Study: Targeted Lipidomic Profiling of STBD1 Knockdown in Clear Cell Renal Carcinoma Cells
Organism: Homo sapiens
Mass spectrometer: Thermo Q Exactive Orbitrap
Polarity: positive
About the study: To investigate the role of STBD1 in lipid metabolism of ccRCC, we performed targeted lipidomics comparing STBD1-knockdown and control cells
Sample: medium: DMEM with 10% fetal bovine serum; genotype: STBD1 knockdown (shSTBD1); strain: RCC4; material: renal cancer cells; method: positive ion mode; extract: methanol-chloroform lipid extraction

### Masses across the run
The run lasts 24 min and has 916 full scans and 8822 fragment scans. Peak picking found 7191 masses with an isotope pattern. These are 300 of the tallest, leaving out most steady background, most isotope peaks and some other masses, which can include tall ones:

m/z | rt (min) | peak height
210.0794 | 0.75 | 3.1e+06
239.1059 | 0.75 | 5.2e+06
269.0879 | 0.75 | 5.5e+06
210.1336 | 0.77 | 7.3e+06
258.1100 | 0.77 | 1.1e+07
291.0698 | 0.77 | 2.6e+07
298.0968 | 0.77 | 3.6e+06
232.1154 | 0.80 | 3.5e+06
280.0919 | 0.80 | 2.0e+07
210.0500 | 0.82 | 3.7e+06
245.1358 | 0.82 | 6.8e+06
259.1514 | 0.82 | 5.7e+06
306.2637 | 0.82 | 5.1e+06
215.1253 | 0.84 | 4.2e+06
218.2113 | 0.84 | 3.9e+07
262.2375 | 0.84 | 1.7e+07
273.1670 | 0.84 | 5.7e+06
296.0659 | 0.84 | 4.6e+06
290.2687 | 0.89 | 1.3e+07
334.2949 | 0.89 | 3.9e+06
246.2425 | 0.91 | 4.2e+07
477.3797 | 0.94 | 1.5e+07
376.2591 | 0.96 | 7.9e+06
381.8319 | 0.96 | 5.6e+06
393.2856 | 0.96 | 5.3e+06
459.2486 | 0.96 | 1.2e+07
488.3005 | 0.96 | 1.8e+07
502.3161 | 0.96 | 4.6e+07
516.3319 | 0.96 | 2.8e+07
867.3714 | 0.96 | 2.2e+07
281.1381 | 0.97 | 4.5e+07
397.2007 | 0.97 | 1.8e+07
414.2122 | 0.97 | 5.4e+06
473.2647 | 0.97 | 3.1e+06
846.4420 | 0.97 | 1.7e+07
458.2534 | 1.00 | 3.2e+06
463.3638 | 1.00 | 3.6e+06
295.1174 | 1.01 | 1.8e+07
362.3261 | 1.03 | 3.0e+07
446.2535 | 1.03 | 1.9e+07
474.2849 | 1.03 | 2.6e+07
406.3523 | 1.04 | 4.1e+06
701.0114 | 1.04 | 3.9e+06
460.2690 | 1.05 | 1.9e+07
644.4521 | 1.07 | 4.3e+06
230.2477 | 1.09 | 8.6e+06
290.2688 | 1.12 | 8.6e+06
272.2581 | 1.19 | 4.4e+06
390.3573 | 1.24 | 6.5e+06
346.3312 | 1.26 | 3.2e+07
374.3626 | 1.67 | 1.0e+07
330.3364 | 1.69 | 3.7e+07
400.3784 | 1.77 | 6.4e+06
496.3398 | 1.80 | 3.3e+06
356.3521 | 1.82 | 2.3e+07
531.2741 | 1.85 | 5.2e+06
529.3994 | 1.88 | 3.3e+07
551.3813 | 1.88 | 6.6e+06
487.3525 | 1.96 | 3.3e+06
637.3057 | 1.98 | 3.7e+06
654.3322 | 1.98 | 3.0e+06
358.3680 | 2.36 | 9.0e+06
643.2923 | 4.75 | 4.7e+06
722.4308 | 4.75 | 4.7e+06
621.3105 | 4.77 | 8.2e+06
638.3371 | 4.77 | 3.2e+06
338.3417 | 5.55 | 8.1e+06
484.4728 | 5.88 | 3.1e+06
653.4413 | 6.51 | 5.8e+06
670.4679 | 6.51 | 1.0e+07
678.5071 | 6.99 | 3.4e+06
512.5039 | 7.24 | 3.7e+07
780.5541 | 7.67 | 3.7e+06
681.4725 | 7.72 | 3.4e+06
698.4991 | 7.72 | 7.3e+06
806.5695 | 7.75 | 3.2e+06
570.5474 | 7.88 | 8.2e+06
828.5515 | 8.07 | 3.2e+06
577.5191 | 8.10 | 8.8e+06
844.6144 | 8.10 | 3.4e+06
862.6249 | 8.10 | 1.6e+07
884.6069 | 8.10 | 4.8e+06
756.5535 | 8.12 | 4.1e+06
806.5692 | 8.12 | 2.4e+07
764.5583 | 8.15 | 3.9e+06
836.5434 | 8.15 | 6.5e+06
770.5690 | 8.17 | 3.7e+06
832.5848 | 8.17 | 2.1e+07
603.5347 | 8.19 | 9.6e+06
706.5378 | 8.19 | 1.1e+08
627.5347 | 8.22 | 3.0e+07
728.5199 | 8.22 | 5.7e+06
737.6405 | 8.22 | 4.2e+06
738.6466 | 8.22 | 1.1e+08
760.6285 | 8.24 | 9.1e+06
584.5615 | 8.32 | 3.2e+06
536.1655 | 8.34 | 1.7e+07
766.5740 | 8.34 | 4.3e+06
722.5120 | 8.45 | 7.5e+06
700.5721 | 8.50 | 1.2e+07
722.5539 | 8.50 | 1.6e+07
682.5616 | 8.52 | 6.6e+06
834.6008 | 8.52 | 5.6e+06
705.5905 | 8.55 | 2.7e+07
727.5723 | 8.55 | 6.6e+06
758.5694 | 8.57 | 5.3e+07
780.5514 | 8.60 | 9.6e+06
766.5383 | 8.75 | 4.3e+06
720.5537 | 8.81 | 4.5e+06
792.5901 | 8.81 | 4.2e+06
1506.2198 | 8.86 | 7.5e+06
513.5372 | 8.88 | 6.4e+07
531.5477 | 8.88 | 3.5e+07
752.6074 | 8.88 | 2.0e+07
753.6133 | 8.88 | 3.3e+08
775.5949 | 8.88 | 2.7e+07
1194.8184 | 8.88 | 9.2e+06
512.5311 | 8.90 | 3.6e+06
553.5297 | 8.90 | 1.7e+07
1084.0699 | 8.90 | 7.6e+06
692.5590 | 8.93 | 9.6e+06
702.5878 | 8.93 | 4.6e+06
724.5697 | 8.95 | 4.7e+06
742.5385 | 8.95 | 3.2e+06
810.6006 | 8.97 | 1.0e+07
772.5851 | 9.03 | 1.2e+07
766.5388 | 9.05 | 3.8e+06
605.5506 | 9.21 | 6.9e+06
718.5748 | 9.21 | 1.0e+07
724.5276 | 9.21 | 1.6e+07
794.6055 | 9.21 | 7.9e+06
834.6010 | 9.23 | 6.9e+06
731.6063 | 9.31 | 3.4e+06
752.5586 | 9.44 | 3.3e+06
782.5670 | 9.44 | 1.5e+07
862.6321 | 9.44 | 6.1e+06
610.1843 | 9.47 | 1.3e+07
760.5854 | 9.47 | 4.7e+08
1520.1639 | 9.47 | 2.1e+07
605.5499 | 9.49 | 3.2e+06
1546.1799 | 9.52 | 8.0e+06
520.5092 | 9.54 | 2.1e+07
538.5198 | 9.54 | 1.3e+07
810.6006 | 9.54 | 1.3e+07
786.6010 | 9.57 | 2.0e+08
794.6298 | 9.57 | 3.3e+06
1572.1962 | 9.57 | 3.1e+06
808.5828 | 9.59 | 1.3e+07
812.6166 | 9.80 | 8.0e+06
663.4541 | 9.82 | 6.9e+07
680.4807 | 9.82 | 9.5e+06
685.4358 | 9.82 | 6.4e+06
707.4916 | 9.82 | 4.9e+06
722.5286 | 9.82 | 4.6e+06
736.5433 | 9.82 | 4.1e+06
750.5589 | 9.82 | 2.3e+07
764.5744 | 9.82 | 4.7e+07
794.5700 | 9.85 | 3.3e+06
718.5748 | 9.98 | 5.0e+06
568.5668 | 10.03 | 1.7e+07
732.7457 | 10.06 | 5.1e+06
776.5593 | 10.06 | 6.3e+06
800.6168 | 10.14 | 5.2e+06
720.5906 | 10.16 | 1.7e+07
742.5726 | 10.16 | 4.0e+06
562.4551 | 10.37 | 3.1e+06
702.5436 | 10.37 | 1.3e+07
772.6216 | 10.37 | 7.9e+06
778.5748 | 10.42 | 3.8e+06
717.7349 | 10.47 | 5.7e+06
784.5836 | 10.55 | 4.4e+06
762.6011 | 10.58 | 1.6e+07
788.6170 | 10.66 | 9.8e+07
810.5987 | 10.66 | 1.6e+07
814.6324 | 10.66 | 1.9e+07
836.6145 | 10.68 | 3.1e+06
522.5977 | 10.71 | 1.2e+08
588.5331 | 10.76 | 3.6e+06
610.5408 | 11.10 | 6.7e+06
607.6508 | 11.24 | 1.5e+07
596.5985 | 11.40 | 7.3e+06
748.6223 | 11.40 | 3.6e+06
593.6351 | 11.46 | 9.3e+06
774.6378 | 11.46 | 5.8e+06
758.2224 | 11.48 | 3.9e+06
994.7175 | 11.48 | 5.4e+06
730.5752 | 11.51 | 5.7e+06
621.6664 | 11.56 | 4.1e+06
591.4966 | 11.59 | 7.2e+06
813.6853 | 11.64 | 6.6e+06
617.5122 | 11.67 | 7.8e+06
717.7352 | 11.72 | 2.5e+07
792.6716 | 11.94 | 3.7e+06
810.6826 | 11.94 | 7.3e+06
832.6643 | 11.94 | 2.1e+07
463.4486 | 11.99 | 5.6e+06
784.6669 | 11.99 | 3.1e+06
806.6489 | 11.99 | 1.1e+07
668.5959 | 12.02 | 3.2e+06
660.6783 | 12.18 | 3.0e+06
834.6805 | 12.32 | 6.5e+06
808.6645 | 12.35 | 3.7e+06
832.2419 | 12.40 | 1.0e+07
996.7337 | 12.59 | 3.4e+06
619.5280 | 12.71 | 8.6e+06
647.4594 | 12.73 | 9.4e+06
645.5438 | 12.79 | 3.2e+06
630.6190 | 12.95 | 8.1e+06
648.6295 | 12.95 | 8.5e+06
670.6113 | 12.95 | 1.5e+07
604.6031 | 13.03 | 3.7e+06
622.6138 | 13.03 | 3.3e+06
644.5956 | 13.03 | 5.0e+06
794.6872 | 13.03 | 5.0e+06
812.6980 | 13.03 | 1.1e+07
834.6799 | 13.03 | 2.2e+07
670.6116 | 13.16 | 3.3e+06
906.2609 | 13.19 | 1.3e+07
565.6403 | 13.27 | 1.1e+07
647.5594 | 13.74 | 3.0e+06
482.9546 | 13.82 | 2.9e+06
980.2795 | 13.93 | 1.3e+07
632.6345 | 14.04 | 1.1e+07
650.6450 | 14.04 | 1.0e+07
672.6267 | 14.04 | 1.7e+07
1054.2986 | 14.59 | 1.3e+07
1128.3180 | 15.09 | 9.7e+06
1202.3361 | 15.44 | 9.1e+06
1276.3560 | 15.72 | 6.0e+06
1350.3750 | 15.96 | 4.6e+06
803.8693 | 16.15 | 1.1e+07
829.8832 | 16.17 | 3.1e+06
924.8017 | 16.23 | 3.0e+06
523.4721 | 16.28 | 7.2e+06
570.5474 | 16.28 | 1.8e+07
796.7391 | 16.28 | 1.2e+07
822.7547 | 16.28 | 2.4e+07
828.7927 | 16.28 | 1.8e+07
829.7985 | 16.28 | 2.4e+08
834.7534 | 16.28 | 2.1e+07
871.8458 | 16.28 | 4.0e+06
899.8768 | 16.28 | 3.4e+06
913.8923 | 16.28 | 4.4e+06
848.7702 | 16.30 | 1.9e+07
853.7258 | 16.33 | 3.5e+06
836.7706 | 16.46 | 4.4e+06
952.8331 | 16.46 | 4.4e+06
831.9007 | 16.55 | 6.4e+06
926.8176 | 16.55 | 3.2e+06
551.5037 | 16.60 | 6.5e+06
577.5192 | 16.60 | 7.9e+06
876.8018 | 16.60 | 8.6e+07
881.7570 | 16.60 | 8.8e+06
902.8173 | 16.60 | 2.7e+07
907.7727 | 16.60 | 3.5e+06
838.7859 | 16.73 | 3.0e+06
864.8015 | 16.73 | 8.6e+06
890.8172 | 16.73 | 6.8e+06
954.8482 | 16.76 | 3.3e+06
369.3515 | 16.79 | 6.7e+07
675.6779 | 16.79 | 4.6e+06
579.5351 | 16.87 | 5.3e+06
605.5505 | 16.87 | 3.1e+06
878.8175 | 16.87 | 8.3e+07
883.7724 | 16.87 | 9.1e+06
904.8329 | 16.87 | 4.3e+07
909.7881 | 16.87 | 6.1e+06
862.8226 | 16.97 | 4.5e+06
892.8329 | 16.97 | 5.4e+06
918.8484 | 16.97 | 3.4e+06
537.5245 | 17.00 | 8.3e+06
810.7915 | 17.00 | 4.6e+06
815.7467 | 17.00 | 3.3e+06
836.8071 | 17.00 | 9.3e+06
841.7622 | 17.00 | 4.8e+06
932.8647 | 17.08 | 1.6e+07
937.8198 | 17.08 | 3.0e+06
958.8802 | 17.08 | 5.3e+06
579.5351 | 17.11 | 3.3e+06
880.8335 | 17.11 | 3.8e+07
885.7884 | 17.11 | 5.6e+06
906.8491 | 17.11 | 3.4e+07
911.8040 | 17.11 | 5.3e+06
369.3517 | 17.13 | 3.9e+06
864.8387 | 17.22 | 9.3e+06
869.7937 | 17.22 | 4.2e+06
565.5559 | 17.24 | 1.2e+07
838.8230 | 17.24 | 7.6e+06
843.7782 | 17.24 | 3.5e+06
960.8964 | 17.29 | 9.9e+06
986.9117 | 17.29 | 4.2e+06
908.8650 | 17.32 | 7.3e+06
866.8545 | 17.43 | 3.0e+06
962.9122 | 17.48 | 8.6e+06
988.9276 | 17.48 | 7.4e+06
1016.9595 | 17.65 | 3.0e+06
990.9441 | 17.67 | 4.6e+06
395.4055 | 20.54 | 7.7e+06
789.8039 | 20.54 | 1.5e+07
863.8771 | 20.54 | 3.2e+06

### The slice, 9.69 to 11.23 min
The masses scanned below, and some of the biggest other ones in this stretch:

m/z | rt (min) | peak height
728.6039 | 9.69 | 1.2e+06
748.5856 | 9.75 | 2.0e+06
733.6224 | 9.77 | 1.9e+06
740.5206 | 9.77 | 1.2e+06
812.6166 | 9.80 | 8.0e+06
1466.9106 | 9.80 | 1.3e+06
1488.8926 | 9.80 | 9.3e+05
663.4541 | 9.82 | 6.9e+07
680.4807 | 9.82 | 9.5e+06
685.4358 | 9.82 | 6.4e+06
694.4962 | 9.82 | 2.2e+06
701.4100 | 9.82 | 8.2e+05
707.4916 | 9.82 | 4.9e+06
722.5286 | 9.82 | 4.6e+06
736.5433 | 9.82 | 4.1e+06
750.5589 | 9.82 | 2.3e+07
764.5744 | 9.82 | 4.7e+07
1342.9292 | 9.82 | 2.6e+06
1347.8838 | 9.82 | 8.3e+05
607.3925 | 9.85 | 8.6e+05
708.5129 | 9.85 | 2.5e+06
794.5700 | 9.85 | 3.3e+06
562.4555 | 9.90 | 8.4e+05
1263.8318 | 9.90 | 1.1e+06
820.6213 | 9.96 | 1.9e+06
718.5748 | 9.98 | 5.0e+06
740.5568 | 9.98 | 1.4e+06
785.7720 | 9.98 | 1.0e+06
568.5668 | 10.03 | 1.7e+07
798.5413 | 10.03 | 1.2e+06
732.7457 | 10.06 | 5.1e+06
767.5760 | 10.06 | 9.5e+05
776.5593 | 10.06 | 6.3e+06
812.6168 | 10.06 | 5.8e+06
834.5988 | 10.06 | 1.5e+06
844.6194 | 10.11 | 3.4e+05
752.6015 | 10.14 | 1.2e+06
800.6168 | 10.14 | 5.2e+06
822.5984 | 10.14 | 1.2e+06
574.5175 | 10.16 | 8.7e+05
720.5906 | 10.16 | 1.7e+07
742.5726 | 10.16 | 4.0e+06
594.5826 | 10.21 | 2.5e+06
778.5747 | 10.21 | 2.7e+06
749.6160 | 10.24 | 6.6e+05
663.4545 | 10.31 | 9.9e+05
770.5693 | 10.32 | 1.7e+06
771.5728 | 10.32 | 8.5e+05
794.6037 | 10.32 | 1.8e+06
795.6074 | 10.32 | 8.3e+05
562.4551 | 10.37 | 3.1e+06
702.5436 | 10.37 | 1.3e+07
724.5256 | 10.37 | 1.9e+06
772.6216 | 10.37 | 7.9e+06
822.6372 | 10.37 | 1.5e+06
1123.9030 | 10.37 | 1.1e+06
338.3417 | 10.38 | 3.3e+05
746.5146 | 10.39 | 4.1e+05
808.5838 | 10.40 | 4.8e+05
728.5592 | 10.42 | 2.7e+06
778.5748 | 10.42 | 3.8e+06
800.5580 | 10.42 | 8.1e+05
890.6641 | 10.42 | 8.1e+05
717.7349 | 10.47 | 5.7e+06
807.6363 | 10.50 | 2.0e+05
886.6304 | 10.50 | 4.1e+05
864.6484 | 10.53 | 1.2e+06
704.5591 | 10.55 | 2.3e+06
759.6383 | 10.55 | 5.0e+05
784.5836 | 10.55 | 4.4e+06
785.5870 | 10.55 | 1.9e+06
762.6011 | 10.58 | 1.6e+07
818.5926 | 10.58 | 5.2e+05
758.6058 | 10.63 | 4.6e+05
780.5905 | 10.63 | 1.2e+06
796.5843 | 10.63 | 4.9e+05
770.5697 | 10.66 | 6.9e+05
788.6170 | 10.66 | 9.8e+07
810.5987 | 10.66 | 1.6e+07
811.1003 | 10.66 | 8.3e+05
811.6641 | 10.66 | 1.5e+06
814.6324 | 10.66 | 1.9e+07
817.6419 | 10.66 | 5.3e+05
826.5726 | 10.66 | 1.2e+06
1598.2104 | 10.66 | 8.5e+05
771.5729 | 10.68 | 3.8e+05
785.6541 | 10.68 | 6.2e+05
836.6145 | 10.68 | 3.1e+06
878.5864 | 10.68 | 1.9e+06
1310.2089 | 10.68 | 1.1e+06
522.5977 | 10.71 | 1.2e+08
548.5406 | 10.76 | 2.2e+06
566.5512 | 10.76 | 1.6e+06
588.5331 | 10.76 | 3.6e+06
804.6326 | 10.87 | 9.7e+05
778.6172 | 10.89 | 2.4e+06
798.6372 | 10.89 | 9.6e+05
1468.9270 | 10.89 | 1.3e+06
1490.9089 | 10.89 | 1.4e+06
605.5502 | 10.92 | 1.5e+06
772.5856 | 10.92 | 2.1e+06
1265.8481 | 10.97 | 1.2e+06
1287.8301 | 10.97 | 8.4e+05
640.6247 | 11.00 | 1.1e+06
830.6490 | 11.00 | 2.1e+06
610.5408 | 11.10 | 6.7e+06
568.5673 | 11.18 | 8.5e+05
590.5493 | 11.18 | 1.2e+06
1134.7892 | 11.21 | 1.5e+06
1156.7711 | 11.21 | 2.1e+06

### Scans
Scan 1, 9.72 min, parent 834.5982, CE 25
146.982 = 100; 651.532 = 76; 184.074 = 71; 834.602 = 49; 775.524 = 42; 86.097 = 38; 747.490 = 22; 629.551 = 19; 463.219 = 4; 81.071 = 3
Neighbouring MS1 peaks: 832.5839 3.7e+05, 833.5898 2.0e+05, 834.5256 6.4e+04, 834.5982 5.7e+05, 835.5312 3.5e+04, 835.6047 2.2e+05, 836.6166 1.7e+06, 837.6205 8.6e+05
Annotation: Ion C46H86NNaO8P+, likely [M+Na]+ of C46H86NO8P; structure open. Class: Glycerophospholipids.
Peak formulas, by exact mass: 86.097 C5H12N+; 146.982 C2H5NaO4P+; 629.551 C39H74NaO4+; 834.602 C46H86NNaO8P+ precursor

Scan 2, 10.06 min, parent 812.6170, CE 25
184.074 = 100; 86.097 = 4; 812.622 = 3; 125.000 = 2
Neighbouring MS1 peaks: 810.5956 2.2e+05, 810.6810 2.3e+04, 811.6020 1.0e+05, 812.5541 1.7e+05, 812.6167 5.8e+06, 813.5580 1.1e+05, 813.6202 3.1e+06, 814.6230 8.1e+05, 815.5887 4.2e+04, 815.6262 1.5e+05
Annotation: This mass peaks at the same time as that of scan 1, and the two masses fit one molecule, C46H86NO8P, as [M+Na]+ there and [M+H]+ here. Lipid PC 38:3 (C46H86NO8P, [M+H]+); chains and positions are not fixed.
Peak formulas, by exact mass: 86.097 C5H12N+; 184.074 C5H15NO4P+; 812.622 C46H87NO8P+ precursor

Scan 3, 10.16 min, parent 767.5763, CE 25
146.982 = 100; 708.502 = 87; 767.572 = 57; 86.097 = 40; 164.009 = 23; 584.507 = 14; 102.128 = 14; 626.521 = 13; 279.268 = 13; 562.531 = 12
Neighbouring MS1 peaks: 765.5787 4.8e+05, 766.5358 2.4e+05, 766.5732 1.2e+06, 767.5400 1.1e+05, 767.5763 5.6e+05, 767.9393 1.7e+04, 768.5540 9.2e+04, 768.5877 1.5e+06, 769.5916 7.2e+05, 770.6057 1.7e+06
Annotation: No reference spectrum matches. No confident formula. Low-mass fragments fit 102.128 C6H16N+, 86.097 C5H12N+.

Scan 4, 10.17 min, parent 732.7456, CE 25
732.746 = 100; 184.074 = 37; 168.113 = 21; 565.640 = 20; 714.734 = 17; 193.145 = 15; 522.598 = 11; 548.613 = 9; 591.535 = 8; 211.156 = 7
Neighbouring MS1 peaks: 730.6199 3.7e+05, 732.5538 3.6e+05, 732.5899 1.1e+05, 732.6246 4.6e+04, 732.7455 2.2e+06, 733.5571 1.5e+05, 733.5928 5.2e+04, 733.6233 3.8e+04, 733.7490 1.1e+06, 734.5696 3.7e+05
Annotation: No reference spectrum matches. No confident formula.

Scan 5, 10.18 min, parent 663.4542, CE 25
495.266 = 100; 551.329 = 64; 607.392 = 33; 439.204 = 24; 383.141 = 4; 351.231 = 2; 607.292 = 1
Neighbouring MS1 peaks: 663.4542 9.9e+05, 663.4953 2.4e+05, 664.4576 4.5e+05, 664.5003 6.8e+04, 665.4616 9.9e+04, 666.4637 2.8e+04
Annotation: [M+H]+ of C42H63O4P, probably Tris(2,4-di-tert-butylphenyl)phosphate, CC(C)(C)c1ccc(OP(=O)(Oc2ccc(C(C)(C)C)cc2C(C)(C)C)Oc2ccc(C(C)(C)C)cc2C(C)(C)C)c(C(C)(C)C)c1.

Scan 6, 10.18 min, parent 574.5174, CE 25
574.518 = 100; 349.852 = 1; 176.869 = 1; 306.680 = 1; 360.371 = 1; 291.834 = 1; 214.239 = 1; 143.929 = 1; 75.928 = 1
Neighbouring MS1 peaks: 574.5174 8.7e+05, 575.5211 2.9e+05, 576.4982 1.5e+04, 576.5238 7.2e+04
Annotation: Reads as inorganic or metal-containing ion.

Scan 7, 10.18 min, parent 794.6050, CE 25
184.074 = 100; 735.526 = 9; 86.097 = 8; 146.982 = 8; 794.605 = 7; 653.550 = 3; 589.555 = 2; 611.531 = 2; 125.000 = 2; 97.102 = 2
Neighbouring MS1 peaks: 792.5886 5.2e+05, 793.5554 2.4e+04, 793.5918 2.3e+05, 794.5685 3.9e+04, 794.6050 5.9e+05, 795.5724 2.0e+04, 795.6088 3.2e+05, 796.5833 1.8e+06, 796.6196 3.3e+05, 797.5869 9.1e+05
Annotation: Ion C46H85NO7P+, likely [M+H]+ of C46H84NO7P; structure open. This scan alone may not settle the call.
Peak formulas, by exact mass: 86.097 C5H12N+; 184.074 C5H15NO4P+; 794.605 C46H85NO7P+ precursor

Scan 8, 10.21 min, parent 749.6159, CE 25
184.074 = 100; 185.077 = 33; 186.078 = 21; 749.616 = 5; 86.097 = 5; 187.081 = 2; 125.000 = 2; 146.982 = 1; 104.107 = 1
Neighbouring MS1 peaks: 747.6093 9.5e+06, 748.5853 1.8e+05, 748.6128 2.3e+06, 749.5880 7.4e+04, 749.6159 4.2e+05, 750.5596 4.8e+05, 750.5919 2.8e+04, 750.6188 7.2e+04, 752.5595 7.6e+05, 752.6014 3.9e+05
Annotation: Best ion formula, uncertain: C41H86N2O7P+. Another ion of the same compound would help confirm this.
Peak formulas, by exact mass: 86.097 C5H12N+; 184.074 C5H15NO4P+; 749.616 C41H86N2O7P+ precursor

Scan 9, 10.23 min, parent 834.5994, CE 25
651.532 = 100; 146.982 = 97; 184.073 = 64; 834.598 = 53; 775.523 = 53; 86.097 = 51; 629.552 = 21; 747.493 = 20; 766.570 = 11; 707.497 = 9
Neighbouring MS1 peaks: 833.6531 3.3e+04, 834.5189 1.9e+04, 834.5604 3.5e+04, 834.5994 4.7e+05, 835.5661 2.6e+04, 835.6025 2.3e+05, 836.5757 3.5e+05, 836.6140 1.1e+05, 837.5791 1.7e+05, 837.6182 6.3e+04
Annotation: Comes out with scan 2, and together they fit one molecule, C46H86NO8P, as [M+H]+ there and [M+Na]+ here. That would make the ion C46H86NNaO8P+.
Peak formulas, by exact mass: 86.097 C5H12N+; 146.982 C2H5NaO4P+; 834.598 C46H86NNaO8P+ precursor

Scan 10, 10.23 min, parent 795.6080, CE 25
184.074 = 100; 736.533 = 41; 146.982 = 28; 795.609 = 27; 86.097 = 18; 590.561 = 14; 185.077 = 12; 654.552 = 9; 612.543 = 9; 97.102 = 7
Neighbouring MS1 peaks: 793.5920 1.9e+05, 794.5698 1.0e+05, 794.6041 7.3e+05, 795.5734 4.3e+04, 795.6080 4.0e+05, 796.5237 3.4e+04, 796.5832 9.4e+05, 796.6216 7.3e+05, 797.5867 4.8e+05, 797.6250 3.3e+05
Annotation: Probably PC O-38:5, C46H84NO7P, as [M+H]+. What was isolated is the M+1 isotope of that ion.

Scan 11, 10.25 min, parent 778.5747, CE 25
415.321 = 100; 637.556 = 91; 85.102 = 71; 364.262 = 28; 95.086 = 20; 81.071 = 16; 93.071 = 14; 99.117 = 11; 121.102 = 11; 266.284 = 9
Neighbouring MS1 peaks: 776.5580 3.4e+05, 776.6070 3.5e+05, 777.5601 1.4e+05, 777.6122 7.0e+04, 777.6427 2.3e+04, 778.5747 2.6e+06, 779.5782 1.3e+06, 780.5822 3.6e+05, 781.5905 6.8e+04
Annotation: The ion is C45H81NO7P+.

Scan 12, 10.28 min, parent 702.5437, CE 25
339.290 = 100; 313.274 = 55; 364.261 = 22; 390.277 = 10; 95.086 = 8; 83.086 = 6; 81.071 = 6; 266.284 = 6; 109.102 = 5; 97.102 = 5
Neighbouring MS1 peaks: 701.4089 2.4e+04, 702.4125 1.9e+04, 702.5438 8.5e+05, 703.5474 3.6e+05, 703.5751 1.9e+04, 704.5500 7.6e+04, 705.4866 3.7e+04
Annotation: The ion is C39H77NO7P+.

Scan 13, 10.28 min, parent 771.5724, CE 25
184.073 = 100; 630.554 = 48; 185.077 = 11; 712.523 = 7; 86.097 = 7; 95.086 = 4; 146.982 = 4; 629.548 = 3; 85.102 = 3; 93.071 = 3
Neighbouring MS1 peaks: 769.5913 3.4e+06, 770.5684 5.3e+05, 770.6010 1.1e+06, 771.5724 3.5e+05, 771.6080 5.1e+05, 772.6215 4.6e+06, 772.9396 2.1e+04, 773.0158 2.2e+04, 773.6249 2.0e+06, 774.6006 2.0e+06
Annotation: Best ion formula, uncertain: C43H81NO8P+. What was isolated is the M+1 isotope of that ion. The spectrum may be mixed.

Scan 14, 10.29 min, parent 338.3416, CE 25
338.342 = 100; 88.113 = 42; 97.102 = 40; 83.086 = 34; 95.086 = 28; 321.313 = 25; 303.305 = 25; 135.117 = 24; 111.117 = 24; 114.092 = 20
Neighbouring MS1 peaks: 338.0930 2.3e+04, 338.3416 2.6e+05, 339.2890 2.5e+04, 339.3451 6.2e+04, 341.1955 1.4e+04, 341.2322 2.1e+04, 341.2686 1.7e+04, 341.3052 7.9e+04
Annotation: Ion C22H44NO+, likely [M+H]+ of C22H43NO; structure open.
Peak formulas, by exact mass: 83.086 C6H11+; 88.113 C5H14N+; 95.086 C7H11+; 97.102 C7H13+; 111.117 C8H15+; 114.092 C6H12NO+; 135.117 C10H15+; 338.342 C22H44NO+ precursor

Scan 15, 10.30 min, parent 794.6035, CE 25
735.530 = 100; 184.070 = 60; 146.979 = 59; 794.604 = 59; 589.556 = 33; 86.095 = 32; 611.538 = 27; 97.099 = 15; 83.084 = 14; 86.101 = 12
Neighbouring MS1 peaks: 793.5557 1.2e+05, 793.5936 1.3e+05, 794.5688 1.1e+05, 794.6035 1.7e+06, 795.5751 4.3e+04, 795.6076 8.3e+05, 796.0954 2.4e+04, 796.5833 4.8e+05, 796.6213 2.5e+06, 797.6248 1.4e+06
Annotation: The ion is C44H86NNaO7P+. Another ion of the same compound would help confirm this.

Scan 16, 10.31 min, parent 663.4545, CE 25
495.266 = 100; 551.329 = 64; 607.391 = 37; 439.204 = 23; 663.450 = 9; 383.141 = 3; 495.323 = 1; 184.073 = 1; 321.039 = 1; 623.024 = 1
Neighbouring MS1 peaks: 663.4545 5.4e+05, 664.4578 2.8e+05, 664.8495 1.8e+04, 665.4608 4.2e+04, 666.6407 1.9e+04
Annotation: [M+H]+ of C42H63O4P, probably Tris(2,4-di-tert-butylphenyl)phosphate, CC(C)(C)c1ccc(OP(=O)(Oc2ccc(C(C)(C)C)cc2C(C)(C)C)Oc2ccc(C(C)(C)C)cc2C(C)(C)C)c(C(C)(C)C)c1.

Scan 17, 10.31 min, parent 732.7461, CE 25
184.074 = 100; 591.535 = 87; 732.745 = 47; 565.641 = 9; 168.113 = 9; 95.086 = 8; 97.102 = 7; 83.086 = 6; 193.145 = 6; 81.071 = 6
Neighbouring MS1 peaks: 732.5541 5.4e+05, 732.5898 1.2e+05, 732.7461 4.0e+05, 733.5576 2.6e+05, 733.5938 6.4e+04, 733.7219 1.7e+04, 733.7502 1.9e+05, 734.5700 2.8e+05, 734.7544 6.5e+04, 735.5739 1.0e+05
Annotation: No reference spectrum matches. No confident formula. Low-mass fragments fit 97.102 C7H13+, 95.086 C7H11+, 83.086 C6H11+, 81.071 C6H9+. The spectrum may be mixed.

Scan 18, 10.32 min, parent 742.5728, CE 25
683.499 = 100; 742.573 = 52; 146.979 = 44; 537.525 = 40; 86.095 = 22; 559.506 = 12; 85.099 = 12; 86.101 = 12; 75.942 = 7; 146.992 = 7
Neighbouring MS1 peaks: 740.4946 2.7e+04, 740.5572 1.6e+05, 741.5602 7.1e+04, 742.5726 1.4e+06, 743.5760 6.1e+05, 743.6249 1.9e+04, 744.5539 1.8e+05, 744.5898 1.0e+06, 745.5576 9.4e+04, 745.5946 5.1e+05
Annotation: The ion is C40H82NNaO7P+. Another ion of the same compound would help confirm this.

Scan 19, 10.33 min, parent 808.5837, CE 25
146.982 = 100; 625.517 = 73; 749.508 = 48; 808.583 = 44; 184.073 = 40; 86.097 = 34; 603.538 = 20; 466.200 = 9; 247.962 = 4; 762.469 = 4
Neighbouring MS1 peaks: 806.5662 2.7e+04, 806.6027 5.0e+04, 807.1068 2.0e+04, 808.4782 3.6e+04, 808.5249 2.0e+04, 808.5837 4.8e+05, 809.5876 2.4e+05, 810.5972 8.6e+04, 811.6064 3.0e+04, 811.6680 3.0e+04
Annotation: Ion C44H84NNaO8P+, likely [M+Na]+ of C44H84NO8P; structure open. Class: Glycerophospholipids.
Peak formulas, by exact mass: 86.097 C5H12N+; 146.982 C2H5NaO4P+; 603.538 C39H71O4+; 808.583 C44H84NNaO8P+ precursor

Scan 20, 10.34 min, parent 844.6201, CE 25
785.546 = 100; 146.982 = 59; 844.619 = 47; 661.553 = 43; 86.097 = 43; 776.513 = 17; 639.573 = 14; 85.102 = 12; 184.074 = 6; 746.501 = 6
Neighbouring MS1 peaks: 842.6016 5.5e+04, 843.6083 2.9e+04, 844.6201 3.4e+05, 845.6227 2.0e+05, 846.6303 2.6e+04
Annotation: Best ion formula, uncertain: C48H88NNaO7P+.
Peak formulas, by exact mass: 85.102 C6H13+; 86.097 C5H12N+; 146.982 C2H5NaO4P+; 844.619 C48H88NNaO7P+ precursor

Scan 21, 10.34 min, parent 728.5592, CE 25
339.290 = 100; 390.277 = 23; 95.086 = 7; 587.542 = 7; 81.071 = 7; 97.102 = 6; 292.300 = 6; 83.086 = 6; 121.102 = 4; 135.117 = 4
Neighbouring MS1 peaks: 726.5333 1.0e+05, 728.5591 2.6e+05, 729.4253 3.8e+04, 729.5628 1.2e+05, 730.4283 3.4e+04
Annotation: The ion is C41H79NO7P+.

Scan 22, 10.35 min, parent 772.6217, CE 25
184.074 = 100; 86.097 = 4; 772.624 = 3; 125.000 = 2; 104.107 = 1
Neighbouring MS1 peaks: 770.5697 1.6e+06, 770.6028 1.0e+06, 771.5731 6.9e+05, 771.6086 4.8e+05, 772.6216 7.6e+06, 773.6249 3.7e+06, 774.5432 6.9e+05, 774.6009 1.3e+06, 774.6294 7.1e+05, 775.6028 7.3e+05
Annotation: Lipid PC O-36:2 (C44H86NO7P, [M+H]+); chains and positions are not fixed.
Peak formulas, by exact mass: 86.097 C5H12N+; 184.074 C5H15NO4P+; 772.624 C44H87NO7P+ precursor

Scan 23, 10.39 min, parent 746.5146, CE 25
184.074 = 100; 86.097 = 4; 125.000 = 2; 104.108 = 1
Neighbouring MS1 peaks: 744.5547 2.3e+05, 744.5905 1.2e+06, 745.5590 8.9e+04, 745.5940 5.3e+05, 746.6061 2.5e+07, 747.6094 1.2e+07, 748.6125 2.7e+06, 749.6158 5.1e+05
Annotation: Best ion formula, uncertain: C43H73NO7P+. The spectrum may be mixed.
Peak formulas, by exact mass: 184.074 C5H15NO4P+

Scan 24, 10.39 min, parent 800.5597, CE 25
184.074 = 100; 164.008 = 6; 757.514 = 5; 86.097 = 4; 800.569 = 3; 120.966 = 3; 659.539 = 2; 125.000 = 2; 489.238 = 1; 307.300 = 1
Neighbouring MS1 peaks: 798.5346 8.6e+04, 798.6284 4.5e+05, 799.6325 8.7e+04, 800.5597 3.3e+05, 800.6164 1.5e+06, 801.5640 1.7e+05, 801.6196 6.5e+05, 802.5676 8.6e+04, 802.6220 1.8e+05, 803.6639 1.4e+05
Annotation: Best ion formula, uncertain: C45H80NNaO7P+. Another ion of the same compound would help confirm this. The spectrum may be mixed.
Peak formulas, by exact mass: 86.097 C5H12N+; 164.008 C2H8NNaO4P+; 800.569 C45H80NNaO7P+ precursor

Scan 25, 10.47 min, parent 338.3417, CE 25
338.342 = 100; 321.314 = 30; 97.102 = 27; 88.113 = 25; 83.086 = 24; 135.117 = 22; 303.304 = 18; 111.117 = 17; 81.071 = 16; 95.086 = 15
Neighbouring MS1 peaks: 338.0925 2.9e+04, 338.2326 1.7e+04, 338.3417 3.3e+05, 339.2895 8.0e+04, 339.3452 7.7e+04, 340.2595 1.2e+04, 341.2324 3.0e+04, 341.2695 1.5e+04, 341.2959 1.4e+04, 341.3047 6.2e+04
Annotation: The ion is C22H44NO+.
Peak formulas, by exact mass: 81.071 C6H9+; 83.086 C6H11+; 88.113 C5H14N+; 95.086 C7H11+; 97.102 C7H13+; 111.117 C8H15+; 135.117 C10H15+; 338.342 C22H44NO+ precursor

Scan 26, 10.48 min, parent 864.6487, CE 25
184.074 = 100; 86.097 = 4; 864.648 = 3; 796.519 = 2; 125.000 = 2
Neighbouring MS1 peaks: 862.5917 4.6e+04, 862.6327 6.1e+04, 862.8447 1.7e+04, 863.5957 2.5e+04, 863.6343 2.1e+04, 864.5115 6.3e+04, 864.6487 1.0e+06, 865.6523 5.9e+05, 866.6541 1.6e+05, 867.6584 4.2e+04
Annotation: Ion C50H91NO8P+, likely [M+H]+ of C50H90NO8P; structure open. Class: Glycerophospholipids.
Peak formulas, by exact mass: 86.097 C5H12N+; 184.074 C5H15NO4P+; 864.648 C50H91NO8P+ precursor

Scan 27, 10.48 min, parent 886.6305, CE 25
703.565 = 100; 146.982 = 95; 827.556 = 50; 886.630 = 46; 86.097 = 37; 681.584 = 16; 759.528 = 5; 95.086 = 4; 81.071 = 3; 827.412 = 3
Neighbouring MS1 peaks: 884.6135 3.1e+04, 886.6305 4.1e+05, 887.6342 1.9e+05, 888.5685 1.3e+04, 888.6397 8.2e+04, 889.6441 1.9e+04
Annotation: Comes out with scan 26, and together they fit one molecule, C50H90NO8P, as [M+H]+ there and [M+Na]+ here. The ion is then C50H90NNaO8P+.
Peak formulas, by exact mass: 86.097 C5H12N+; 146.982 C2H5NaO4P+; 886.630 C50H90NNaO8P+ precursor

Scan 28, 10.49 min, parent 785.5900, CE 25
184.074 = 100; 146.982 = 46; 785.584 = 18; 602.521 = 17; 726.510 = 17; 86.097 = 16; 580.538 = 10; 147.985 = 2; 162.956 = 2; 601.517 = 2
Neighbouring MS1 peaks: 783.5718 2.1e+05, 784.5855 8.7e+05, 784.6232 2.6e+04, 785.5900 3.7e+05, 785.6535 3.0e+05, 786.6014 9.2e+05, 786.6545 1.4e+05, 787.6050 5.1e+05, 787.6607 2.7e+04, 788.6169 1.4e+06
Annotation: Best ion formula, uncertain: C42H84NNaO8P+. What was isolated is the M+1 isotope of that ion.

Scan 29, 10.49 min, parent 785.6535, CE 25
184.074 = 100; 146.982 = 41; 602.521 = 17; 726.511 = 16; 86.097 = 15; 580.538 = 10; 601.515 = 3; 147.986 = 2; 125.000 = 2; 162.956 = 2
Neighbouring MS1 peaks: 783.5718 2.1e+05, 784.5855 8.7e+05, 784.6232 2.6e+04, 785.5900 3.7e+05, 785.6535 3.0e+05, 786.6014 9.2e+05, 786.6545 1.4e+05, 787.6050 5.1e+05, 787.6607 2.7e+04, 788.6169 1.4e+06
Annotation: Probably SM 40:2;O2, C45H89N2O6P, as [M+H]+. The spectrum may be mixed.
Peak formulas, by exact mass: 86.097 C5H12N+; 184.074 C5H15NO4P+

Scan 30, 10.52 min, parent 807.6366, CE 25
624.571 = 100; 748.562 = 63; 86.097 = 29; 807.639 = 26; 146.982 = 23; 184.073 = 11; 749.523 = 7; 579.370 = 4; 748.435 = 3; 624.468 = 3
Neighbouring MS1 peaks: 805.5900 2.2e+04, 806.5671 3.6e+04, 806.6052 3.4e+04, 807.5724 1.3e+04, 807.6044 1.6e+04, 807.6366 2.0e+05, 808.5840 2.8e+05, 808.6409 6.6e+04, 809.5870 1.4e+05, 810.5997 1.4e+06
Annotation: Lipid SM 40:2;O2 (C45H89N2O6P, [M+Na]+); chains and positions are not fixed.
Peak formulas, by exact mass: 86.097 C5H12N+; 624.571 C40H75NNaO2+; 807.639 C45H89N2NaO6P+ precursor

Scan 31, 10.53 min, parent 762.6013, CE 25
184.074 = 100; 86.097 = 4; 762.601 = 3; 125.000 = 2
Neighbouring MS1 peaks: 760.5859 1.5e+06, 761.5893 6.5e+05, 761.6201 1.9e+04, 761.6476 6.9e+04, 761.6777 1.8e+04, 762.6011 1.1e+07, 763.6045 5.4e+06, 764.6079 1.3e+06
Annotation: Lipid PC 34:0 (C42H84NO8P, [M+H]+); chains and positions are not fixed.
Peak formulas, by exact mass: 184.074 C5H15NO4P+; 762.601 C42H85NO8P+ precursor

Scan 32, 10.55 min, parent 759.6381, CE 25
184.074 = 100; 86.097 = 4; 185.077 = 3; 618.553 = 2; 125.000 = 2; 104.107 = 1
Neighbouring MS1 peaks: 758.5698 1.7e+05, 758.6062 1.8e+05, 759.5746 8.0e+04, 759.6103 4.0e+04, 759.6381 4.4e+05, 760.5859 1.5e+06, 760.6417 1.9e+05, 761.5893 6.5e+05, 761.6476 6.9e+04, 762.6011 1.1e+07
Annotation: SM 38:1;O2, C43H87N2O6P, [M+H]+; sphingomyelin by its class-specific fragments.
Peak formulas, by exact mass: 86.097 C5H12N+; 184.074 C5H15NO4P+

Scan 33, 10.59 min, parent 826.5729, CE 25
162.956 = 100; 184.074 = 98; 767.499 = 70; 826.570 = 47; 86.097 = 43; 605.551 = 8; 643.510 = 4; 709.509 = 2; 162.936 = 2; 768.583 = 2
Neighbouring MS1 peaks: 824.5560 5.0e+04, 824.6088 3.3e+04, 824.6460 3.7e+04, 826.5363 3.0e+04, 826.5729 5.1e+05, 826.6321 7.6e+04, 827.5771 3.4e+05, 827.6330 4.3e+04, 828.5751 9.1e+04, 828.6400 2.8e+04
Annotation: Lipid PC 36:1 (C44H86NO8P, [M+K]+); chains and positions are not fixed. Another ion of the same compound would help confirm this.
Peak formulas, by exact mass: 86.097 C5H12N+; 162.956 C2H5KO4P+; 826.570 C44H86KNO8P+ precursor

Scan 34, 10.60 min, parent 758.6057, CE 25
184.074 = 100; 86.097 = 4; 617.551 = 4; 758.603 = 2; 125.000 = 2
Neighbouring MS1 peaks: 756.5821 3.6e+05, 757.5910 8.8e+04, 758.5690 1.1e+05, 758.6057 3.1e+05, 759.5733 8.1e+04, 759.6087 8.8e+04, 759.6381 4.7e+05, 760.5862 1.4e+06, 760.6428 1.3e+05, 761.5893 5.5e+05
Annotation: Ion C43H85NO7P+, likely [M+H]+ of C43H84NO7P; structure open.
Peak formulas, by exact mass: 86.097 C5H12N+; 184.074 C5H15NO4P+; 758.603 C43H85NO7P+ precursor

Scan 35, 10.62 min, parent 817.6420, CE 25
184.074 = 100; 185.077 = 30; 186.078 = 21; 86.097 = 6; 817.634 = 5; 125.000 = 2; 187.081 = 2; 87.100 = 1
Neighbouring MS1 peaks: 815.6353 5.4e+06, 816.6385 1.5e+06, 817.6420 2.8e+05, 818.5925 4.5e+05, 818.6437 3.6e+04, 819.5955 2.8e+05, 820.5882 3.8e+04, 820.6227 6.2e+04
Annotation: Best ion formula, uncertain: C45H90N2O8P+. Another ion of the same compound would help confirm this.
Peak formulas, by exact mass: 86.097 C5H12N+; 184.074 C5H15NO4P+

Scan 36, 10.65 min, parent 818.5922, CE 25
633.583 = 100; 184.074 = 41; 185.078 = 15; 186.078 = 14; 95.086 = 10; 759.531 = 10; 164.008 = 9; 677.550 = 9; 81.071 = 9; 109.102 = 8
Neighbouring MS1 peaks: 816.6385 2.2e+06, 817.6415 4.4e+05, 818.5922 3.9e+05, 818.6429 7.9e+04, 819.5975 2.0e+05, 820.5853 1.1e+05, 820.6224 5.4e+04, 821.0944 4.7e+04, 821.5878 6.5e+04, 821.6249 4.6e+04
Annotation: Ion C44H85NO10P+, likely [M+H]+ of C44H84NO10P; structure open. Class: Glycerophospholipids.
Peak formulas, by exact mass: 81.071 C6H9+; 95.086 C7H11+; 109.102 C8H13+; 184.074 C5H15NO4P+; 633.583 C41H77O4+; 677.550 C38H78O7P+

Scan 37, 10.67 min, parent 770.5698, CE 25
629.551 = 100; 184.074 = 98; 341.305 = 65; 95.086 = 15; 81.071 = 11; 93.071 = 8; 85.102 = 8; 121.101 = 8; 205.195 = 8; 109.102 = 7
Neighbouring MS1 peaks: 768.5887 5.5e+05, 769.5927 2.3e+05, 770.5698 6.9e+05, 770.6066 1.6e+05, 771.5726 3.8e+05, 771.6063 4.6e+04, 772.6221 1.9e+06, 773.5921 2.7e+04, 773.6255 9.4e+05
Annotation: The ion is C43H81NO8P+. Class: Glycerophospholipids.
Peak formulas, by exact mass: 81.071 C6H9+; 85.102 C6H13+; 93.071 C7H9+; 95.086 C7H11+; 109.102 C8H13+; 121.101 C9H13+; 184.074 C5H15NO4P+; 629.551 C41H73O4+

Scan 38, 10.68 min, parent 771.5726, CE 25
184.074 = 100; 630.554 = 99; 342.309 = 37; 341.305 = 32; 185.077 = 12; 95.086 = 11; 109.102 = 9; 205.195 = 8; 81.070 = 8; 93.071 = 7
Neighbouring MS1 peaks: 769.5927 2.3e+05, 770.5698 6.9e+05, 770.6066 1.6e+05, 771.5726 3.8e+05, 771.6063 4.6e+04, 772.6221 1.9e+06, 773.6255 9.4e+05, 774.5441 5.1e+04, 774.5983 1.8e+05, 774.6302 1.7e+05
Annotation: The ion is C43H81NO8P+. What was isolated is the M+1 isotope of that ion.

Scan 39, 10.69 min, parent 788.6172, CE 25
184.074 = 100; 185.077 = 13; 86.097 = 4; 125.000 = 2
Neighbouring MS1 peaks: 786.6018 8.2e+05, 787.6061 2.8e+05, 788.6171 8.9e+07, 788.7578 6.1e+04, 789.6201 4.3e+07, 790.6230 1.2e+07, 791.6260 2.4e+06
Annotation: Comes out with scan 33, and the two masses fit one molecule, C44H86NO8P, as [M+K]+ there and [M+H]+ here. That would make the ion C44H87NO8P+.
Peak formulas, by exact mass: 184.074 C5H15NO4P+

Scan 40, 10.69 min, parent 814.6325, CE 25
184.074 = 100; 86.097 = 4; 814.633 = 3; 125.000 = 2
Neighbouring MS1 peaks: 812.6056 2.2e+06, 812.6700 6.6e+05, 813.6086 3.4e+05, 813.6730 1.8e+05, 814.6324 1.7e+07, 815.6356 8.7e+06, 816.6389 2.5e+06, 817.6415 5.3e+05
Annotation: Ion C46H89NO8P+, likely [M+H]+ of C46H88NO8P; structure open. Class: Glycerophospholipids.
Peak formulas, by exact mass: 86.097 C5H12N+; 184.074 C5H15NO4P+; 814.633 C46H89NO8P+ precursor

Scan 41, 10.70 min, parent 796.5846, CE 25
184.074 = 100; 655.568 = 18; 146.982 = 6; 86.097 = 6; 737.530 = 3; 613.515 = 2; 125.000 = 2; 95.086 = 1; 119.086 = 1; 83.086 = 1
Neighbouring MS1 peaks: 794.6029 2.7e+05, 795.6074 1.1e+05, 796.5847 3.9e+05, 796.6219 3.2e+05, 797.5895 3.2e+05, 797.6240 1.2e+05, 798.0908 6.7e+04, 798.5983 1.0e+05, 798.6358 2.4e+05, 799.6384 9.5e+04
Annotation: The ion is C45H83NO8P+.
Peak formulas, by exact mass: 86.097 C5H12N+; 184.074 C5H15NO4P+; 655.568 C43H75O4+

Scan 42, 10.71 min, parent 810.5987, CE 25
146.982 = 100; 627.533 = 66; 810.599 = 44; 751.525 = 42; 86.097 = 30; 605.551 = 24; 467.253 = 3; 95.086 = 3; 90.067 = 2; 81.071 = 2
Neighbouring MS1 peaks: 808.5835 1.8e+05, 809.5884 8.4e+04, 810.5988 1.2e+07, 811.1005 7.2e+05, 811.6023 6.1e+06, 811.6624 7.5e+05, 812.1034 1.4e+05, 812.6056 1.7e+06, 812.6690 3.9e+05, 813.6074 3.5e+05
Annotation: Comes out with scan 33, and the two masses fit one molecule, C44H86NO8P, as [M+K]+ there and [M+Na]+ here. Lipid PC 36:1 (C44H86NO8P, [M+Na]+); chains and positions are not fixed. Another ion of the same compound would help confirm this.
Peak formulas, by exact mass: 86.097 C5H12N+; 146.982 C2H5NaO4P+; 605.551 C37H74NaO4+; 810.599 C44H86NNaO8P+ precursor

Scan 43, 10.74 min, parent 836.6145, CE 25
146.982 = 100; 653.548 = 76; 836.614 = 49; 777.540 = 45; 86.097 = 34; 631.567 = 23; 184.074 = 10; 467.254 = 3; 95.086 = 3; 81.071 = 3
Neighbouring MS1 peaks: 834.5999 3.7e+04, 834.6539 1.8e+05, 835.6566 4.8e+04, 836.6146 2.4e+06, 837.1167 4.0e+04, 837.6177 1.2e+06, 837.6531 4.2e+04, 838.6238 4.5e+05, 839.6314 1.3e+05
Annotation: Comes out with scan 40, and together they fit one molecule, C46H88NO8P, as [M+H]+ there and [M+Na]+ here. Lipid PC 38:2 (C46H88NO8P, [M+Na]+); chains and positions are not fixed. Another ion of the same compound would help confirm this.
Peak formulas, by exact mass: 86.097 C5H12N+; 146.982 C2H5NaO4P+; 631.567 C39H76NaO4+; 836.614 C46H88NNaO8P+ precursor

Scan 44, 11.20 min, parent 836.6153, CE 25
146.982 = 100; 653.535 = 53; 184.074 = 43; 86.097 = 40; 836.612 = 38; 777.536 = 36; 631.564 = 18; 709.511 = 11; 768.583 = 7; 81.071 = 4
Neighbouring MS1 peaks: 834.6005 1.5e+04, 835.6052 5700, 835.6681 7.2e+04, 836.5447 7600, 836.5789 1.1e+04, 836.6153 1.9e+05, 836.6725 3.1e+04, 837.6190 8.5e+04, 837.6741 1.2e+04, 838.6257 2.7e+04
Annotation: This mass peaks at the same time as that of scan 40, and the two masses fit one molecule, C46H88NO8P, as [M+H]+ there and [M+Na]+ here. So this ion is probably C46H88NNaO8P+.
Peak formulas, by exact mass: 81.071 C6H9+; 86.097 C5H12N+; 146.982 C2H5NaO4P+; 836.612 C46H88NNaO8P+ precursor

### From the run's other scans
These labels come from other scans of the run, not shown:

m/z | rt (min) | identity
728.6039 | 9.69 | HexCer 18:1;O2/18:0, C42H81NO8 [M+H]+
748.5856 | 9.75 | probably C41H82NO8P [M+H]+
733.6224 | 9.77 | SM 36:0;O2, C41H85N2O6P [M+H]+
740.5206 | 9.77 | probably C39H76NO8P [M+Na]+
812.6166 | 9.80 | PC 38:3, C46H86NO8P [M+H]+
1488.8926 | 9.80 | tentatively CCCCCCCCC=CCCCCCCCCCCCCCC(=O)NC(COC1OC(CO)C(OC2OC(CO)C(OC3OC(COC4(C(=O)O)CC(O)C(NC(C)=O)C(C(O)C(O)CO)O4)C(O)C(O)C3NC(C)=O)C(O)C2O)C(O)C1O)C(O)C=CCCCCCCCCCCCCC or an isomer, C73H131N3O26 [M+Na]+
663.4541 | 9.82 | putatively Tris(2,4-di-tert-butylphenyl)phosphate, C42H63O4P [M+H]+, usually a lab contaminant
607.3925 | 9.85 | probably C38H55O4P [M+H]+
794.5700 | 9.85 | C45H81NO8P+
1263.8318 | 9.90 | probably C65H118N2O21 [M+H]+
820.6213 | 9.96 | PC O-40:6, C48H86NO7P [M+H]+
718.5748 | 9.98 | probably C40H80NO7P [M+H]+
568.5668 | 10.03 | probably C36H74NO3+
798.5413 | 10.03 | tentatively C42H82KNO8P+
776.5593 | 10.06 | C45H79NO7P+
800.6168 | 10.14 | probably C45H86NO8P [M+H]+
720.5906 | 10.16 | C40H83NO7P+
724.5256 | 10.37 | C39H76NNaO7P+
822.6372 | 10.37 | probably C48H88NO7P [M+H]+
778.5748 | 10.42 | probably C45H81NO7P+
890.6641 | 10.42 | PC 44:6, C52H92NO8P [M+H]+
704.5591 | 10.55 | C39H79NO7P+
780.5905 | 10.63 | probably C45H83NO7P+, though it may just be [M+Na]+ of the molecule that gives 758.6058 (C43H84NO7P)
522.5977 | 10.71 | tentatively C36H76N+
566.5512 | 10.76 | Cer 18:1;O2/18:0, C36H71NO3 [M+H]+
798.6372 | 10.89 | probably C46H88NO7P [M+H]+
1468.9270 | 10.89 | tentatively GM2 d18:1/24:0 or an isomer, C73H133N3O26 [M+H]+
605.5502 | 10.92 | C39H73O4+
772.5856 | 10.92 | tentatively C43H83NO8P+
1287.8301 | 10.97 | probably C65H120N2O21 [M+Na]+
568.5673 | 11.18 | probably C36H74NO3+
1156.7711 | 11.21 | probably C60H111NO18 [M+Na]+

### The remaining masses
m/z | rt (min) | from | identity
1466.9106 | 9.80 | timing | probably [M+H]+ of the molecule that gives 1488.8926 (C73H131N3O26)
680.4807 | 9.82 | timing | probably [M+NH4]+ of the molecule that gives 663.4541 (putatively Tris(2,4-di-tert-butylphenyl)phosphate), usually a lab contaminant
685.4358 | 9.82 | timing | probably [M+Na]+ of the molecule that gives 663.4541 (putatively Tris(2,4-di-tert-butylphenyl)phosphate), usually a lab contaminant
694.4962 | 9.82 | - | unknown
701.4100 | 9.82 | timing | probably [M+K]+ of the molecule that gives 663.4541 (putatively Tris(2,4-di-tert-butylphenyl)phosphate), usually a lab contaminant
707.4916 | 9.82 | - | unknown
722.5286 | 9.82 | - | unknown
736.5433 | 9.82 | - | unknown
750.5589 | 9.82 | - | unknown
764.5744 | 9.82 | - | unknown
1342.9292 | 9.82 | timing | probably [2M+NH4]+ of the molecule that gives 663.4541 (putatively Tris(2,4-di-tert-butylphenyl)phosphate), usually a lab contaminant
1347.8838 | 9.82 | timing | probably [2M+Na]+ of the molecule that gives 663.4541 (putatively Tris(2,4-di-tert-butylphenyl)phosphate), usually a lab contaminant
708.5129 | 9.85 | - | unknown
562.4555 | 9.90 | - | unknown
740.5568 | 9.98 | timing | probably [M+Na]+ of the molecule that gives 718.5748 (C40H80NO7P)
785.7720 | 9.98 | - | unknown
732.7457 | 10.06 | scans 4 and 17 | unknown
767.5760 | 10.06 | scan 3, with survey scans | probably an isotope peak of 766.5729
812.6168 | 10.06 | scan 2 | PC 38:3, C46H86NO8P [M+H]+
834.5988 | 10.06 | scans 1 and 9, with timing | probably [M+Na]+ of the molecule that gives 812.6168 (PC 38:3)
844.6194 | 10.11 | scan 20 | tentatively C48H88NNaO7P+
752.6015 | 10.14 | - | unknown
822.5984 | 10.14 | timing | probably [M+Na]+ of the molecule that gives 800.6168 (C45H86NO8P)
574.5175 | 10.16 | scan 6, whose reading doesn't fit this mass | unknown
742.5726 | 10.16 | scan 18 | probably C40H82NNaO7P+
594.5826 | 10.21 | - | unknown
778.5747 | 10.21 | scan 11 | probably C45H81NO7P+
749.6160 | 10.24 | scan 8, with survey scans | probably an isotope peak of 746.6063, and not the ion that its scan alone suggests
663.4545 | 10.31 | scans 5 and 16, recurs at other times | likely Tris(2,4-di-tert-butylphenyl)phosphate, C42H63O4P [M+H]+, usually a lab contaminant (perhaps background, or a peak's tail)
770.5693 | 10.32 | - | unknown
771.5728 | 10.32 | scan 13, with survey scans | probably an isotope peak of 770.5693
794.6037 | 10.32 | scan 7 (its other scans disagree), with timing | probably C46H84NO7P [M+H]+, though it may just be [M+Na]+ of the molecule that gives 772.6216 (PC O-36:2)
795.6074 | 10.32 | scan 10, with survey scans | probably an isotope peak of 794.6037
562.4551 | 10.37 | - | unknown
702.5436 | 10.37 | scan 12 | probably C39H77NO7P+
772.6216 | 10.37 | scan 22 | PC O-36:2, C44H86NO7P [M+H]+
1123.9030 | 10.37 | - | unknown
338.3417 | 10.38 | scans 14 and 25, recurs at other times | probably C22H43NO [M+H]+ (perhaps background, or a peak's tail)
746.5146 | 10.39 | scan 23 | tentatively C43H73NO7P+ (the spectrum may be mixed)
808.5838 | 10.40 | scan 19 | probably C44H84NO8P [M+Na]+
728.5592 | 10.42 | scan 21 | probably C41H79NO7P+
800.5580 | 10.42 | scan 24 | tentatively C45H80NNaO7P+ (the spectrum may be mixed)
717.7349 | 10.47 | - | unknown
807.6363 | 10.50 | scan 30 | SM 40:2;O2, C45H89N2O6P [M+Na]+
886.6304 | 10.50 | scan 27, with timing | probably [M+Na]+ of the molecule that gives 864.6484 (C50H90NO8P)
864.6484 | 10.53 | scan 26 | probably C50H90NO8P [M+H]+
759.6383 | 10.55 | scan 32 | SM 38:1;O2, C43H87N2O6P [M+H]+
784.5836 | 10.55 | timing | probably [M+Na]+ of the molecule that gives 762.6011 (PC 34:0)
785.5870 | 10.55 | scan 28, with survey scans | probably an isotope peak of 784.5836
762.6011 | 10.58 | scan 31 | PC 34:0, C42H84NO8P [M+H]+
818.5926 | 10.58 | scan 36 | probably C44H84NO10P [M+H]+
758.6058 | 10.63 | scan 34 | probably C43H84NO7P [M+H]+
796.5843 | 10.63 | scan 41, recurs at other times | C45H83NO8P+ (perhaps background, or a peak's tail)
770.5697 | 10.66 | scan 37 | C43H81NO8P+
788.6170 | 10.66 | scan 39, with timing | probably [M+H]+ of the molecule that gives 810.5987 (likely PC 36:1)
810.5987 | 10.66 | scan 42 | likely PC 36:1, C44H86NO8P [M+Na]+
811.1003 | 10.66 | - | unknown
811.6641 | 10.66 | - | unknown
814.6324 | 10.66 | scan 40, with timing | probably [M+H]+ of the molecule that gives 836.6145 (likely PC 38:2)
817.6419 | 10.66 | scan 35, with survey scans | probably an isotope peak of 814.6324, and not the ion that its scan alone suggests
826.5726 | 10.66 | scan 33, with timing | probably [M+K]+ of the molecule that gives 810.5987 (likely PC 36:1)
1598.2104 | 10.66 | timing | probably [2M+Na]+ of the molecule that gives 810.5987 (likely PC 36:1)
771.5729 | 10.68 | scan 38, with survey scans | probably an isotope peak of 770.5697
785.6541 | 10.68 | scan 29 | likely SM 40:2;O2, C45H89N2O6P [M+H]+ (the spectrum may be mixed)
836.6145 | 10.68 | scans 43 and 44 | likely PC 38:2, C46H88NO8P [M+Na]+
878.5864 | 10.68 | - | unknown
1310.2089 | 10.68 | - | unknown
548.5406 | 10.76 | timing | probably [M+H-H2O]+ of the molecule that gives 566.5512 (Cer 18:1;O2/18:0)
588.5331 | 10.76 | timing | probably [M+Na]+ of the molecule that gives 566.5512 (Cer 18:1;O2/18:0)
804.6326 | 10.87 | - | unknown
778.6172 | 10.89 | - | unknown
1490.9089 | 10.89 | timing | probably [M+Na]+ of the molecule that gives 1468.9270 (tentatively GM2 d18:1/24:0 or an isomer)
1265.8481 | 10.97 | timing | probably [M+H]+ of the molecule that gives 1287.8301 (C65H120N2O21)
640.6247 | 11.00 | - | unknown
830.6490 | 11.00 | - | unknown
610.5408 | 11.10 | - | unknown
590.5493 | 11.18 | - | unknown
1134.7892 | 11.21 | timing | probably [M+H]+ of the molecule that gives 1156.7711 (C60H111NO18)

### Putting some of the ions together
- At 9.80 min, 2 masses probably come from one molecule, tentatively CCCCCCCCC=CCCCCCCCCCCCCCC(=O)NC(COC1OC(CO)C(OC2OC(CO)C(OC3OC(COC4(C(=O)O)CC(O)C(NC(C)=O)C(C(O)C(O)CO)O4)C(O)C(O)C3NC(C)=O)C(O)C2O)C(O)C1O)C(O)C=CCCCCCCCCCCCCC or an isomer (C73H131N3O26): 1488.8926 [M+Na]+ and 1466.9106 [M+H]+.
- At 9.82 min, 6 masses probably come from one molecule, putatively Tris(2,4-di-tert-butylphenyl)phosphate (C42H63O4P), usually a lab contaminant: 663.4541 [M+H]+, 685.4358 [M+Na]+, 680.4807 [M+NH4]+, 701.4100 [M+K]+, 1347.8838 [2M+Na]+ and 1342.9292 [2M+NH4]+.
- At 9.98 min, 2 masses probably come from one molecule, C40H80NO7P: 718.5748 [M+H]+ and 740.5568 [M+Na]+.
- At 10.06 min, 2 masses probably come from one molecule, PC 38:3 (C46H86NO8P): 812.6168 [M+H]+ and 834.5988 [M+Na]+.
- At 10.14 min, 2 masses probably come from one molecule, C45H86NO8P: 800.6168 [M+H]+ and 822.5984 [M+Na]+.
- At 10.53 min, 2 masses probably come from one molecule, C50H90NO8P: 864.6484 [M+H]+ and 886.6304 [M+Na]+.
- At 10.58 min, 2 masses probably come from one molecule, PC 34:0 (C42H84NO8P): 762.6011 [M+H]+ and 784.5836 [M+Na]+.
- At 10.66 min, 4 masses probably come from one molecule, likely PC 36:1 (C44H86NO8P): 810.5987 [M+Na]+, 788.6170 [M+H]+, 826.5726 [M+K]+ and 1598.2104 [2M+Na]+.
- At 10.68 min, 2 masses probably come from one molecule, likely PC 38:2 (C46H88NO8P): 836.6145 [M+Na]+ and 814.6324 [M+H]+.
- At 10.76 min, 3 masses probably come from one molecule, Cer 18:1;O2/18:0 (C36H71NO3): 566.5512 [M+H]+, 588.5331 [M+Na]+ and 548.5406 [M+H-H2O]+.
- At 10.89 min, 2 masses probably come from one molecule, tentatively GM2 d18:1/24:0 or an isomer (C73H133N3O26): 1468.9270 [M+H]+ and 1490.9089 [M+Na]+.
- At 10.97 min, 2 masses probably come from one molecule, C65H120N2O21: 1287.8301 [M+Na]+ and 1265.8481 [M+H]+.
- At 11.21 min, 2 masses probably come from one molecule, C60H111NO18: 1156.7711 [M+Na]+ and 1134.7892 [M+H]+.